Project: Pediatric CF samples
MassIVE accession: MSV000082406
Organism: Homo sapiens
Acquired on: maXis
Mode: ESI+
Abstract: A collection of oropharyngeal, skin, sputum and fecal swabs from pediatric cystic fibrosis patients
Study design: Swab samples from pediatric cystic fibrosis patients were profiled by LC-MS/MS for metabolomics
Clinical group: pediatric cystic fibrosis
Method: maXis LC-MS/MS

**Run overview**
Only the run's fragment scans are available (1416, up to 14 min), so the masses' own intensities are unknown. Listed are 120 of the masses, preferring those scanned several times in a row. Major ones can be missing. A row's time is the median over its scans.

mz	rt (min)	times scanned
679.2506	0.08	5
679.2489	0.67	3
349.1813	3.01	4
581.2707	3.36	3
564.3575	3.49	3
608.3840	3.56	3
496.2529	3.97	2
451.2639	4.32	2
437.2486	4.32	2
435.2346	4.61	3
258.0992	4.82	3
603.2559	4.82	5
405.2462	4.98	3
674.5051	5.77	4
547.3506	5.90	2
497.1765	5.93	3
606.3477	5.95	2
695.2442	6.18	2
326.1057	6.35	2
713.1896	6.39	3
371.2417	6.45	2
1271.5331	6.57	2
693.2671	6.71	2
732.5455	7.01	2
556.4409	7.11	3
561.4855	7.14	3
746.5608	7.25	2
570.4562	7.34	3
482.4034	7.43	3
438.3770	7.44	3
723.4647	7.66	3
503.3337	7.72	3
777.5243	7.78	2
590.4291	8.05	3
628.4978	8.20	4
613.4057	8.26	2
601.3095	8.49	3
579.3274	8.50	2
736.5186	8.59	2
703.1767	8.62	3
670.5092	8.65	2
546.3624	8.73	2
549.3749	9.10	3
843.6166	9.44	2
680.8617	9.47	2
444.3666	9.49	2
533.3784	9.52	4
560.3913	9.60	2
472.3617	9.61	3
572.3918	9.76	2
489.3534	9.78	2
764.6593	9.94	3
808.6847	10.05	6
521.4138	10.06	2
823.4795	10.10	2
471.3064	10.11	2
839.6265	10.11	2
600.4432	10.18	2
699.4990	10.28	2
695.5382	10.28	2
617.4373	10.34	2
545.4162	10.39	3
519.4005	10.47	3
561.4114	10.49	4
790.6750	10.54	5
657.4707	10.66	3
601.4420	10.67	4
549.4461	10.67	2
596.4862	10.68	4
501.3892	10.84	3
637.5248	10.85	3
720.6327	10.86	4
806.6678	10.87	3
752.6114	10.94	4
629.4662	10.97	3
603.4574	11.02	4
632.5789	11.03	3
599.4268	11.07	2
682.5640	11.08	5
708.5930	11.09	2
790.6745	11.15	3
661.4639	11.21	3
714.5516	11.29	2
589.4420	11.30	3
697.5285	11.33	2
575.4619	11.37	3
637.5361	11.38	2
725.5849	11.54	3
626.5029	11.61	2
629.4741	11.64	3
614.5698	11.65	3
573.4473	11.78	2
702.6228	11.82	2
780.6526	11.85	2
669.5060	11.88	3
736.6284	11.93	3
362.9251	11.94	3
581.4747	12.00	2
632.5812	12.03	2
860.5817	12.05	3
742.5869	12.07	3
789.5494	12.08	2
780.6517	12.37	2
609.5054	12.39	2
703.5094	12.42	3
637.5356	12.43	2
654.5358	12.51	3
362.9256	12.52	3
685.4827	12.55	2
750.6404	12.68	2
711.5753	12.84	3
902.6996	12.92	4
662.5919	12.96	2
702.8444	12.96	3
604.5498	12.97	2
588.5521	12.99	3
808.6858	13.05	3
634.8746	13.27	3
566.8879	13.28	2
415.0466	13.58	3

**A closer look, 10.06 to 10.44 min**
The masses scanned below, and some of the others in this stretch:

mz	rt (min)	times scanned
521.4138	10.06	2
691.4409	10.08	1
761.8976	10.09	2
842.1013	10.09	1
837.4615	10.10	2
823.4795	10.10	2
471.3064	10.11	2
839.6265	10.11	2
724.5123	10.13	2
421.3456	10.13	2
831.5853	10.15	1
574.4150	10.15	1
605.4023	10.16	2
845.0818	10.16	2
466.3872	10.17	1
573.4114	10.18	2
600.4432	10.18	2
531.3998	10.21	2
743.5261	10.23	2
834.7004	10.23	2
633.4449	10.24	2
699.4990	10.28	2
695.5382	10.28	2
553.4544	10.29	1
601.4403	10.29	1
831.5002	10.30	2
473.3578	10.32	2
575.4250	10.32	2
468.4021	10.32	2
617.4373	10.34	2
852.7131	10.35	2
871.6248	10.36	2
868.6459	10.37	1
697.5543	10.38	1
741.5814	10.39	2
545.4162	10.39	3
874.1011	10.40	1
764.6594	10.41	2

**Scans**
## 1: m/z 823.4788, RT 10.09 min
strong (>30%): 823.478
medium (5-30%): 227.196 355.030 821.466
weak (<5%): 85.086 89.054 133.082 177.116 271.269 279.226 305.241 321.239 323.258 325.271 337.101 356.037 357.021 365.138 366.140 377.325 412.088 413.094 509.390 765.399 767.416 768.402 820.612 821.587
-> Ion formula probably C42H72NaO14+. A better scan would help confirm this.

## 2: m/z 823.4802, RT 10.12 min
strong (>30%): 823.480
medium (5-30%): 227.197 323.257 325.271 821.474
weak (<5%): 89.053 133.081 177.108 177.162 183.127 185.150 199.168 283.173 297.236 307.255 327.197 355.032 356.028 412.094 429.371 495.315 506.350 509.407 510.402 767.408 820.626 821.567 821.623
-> Ion formula probably C42H72NaO14+. A better scan would help confirm this.

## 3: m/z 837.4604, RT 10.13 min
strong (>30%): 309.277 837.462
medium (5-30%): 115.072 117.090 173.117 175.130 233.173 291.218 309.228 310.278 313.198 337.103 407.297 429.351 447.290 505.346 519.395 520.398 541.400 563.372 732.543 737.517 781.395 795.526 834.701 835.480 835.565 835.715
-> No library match. No confident formula. Precursor loses C4H8 to 781.395. By mass alone: 173.117 C9H17O3+.

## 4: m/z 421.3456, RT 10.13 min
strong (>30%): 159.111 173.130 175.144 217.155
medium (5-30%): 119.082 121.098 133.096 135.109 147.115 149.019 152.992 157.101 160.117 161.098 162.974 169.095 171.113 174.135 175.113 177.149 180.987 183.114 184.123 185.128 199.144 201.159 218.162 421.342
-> Ion formula probably C30H45O+. A better scan would help confirm this. Some main peaks are unassigned, so the spectrum may be mixed.

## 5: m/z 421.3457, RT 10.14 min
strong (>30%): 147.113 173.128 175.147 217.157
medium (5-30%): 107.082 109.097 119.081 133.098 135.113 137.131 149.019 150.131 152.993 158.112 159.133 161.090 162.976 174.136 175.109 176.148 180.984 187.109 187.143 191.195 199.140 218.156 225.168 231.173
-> Ion formula probably C30H45O+. A better scan would help confirm this. Some main peaks are unassigned, so the spectrum may be mixed.

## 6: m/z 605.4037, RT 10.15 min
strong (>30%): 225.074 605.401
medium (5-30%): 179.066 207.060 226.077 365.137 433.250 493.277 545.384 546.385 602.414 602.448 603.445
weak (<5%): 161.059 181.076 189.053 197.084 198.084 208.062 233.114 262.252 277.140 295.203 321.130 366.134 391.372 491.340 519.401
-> Ion formula probably C33H58NaO8+. A better scan would help confirm this. Estimated probability 0.73.
Peak formulas, by exact mass: 605.401 C33H58NaO8+ precursor; 546.385 C31H55NaO6+•; 545.384 C33H53O6+; 519.401 C30H56NaO5+; 493.277 C25H42NaO8+; 321.130 C15H22NaO6+; 295.203 C19H28NaO+; 277.140 C14H22NaO4+; 233.114 C12H18NaO3+; 225.074 C9H14NaO5+; 161.059 C10H9O2+

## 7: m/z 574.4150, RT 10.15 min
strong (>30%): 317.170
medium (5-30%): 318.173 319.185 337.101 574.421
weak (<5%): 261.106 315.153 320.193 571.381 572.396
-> Ion formula probably C33H58NaO6+. What was isolated is the M+1 isotope of that ion. Estimated probability 0.76.

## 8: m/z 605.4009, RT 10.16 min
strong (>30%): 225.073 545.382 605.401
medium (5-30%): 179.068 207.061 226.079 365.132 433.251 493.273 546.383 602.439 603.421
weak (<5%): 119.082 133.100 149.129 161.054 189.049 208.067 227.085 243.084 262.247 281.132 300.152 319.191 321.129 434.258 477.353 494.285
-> Ion formula probably C33H58NaO8+. A better scan would help confirm this. Estimated probability 0.76.
Peak formulas, by exact mass: 605.401 C33H58NaO8+ precursor; 493.273 C25H42NaO8+; 477.353 C27H50NaO5+; 321.129 C15H22NaO6+; 319.191 C19H27O4+; 227.085 C18H11+; 225.073 C9H14NaO5+; 207.061 C9H12NaO4+; 133.100 C10H13+

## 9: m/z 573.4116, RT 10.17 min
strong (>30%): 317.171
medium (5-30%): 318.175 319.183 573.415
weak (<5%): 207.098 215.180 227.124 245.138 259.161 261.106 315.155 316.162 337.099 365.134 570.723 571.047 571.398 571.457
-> Ion C33H58NaO6+, likely [M+Na]+ of C33H58O6; structure open. Estimated probability 0.86.
Peak formulas, by exact mass: 573.415 C33H58NaO6+ precursor; 317.171 C17H26NaO4+; 315.155 C17H24NaO4+

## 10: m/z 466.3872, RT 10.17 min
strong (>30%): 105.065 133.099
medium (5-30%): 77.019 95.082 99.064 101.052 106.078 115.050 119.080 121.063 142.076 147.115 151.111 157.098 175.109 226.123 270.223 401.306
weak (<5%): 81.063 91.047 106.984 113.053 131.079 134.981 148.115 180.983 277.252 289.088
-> Ion formula probably C28H52NO4+. Some main peaks are unassigned, so the spectrum may be mixed.

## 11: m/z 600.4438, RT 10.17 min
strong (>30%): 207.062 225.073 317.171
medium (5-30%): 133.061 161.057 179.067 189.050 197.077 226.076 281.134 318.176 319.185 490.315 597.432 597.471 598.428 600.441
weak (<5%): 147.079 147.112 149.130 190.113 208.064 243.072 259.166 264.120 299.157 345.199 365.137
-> Ion formula probably C33H62NO8+. A better scan would help confirm this. Some main peaks are unassigned, so the spectrum may be mixed.

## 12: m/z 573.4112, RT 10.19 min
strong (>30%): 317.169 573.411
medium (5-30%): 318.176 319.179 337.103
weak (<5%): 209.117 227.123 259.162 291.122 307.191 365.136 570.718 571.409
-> Ion formula probably C33H58NaO6+. A better scan would help confirm this.

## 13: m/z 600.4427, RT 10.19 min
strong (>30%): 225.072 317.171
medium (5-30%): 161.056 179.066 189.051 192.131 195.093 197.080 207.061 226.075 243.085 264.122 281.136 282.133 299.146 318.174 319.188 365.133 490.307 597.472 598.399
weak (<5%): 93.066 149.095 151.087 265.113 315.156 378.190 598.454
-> Ion formula probably C33H62NO8+. A better scan would help confirm this. Some main peaks are unassigned, so the spectrum may be mixed.

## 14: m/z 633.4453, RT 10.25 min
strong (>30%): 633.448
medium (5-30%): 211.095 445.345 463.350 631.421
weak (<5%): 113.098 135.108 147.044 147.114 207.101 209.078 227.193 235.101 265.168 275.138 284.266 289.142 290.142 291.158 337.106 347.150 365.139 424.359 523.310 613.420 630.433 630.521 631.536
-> Ion formula probably C39H62NaO5+. This ion alone may not settle the call.

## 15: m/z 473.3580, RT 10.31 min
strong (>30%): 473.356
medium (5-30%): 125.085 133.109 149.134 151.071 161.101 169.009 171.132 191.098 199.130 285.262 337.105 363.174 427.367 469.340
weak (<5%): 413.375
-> Ion formula probably C28H50NaO4+. This ion alone may not settle the call.

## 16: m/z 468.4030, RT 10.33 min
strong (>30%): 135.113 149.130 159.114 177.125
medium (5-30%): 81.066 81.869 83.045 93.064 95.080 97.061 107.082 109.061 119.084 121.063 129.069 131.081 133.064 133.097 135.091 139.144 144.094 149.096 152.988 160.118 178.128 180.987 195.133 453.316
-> Ion formula probably C28H54NO4+. Some main peaks are unassigned, so the spectrum may be mixed.

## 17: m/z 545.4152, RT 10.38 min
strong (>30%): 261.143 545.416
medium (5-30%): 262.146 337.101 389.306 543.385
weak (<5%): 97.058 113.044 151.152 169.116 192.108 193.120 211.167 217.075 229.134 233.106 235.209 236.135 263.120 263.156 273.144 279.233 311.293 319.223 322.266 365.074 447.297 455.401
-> Ion formula probably C32H58NaO5+. A better scan would help confirm this. Some main peaks are unassigned, so the spectrum may be mixed.

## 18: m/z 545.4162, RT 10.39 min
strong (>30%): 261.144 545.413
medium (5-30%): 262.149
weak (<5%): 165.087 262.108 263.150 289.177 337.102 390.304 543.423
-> Ion formula probably C32H58NaO5+. A better scan would help confirm this.

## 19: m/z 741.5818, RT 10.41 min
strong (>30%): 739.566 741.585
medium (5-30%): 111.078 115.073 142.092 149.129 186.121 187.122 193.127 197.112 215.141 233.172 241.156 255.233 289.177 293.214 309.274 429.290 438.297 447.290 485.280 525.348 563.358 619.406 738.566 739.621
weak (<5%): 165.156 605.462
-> Ion formula probably C40H83N2NaO6P+. This ion alone may not settle the call.

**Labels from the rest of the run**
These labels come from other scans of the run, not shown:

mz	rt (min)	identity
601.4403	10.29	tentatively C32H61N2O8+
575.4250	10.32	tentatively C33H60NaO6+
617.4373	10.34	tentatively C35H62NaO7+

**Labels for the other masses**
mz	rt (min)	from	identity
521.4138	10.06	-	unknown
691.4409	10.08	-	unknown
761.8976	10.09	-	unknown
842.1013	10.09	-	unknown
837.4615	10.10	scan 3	unknown
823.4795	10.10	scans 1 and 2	tentatively C42H72NaO14+
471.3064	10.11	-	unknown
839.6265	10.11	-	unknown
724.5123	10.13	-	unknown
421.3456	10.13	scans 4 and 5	tentatively C30H45O+ (the spectrum may be mixed)
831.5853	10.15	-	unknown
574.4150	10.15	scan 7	perhaps an isotope peak of C33H58NaO6+
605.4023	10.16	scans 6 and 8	tentatively C33H58NaO8+
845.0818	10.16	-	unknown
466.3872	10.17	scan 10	tentatively C28H52NO4+ (the spectrum may be mixed)
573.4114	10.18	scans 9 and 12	probably C33H58O6 [M+Na]+
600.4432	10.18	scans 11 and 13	tentatively C33H62NO8+ (the spectrum may be mixed)
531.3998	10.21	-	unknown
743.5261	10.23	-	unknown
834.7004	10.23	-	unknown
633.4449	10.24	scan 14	tentatively C39H62NaO5+
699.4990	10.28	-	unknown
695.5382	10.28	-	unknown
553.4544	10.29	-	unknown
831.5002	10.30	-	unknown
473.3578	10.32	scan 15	tentatively C28H50NaO4+
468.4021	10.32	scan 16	tentatively C28H54NO4+ (the spectrum may be mixed)
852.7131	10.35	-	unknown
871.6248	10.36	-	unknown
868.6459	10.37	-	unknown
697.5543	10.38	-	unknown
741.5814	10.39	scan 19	tentatively C40H83N2NaO6P+
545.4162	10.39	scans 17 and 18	tentatively C32H58NaO5+ (the spectrum may be mixed)
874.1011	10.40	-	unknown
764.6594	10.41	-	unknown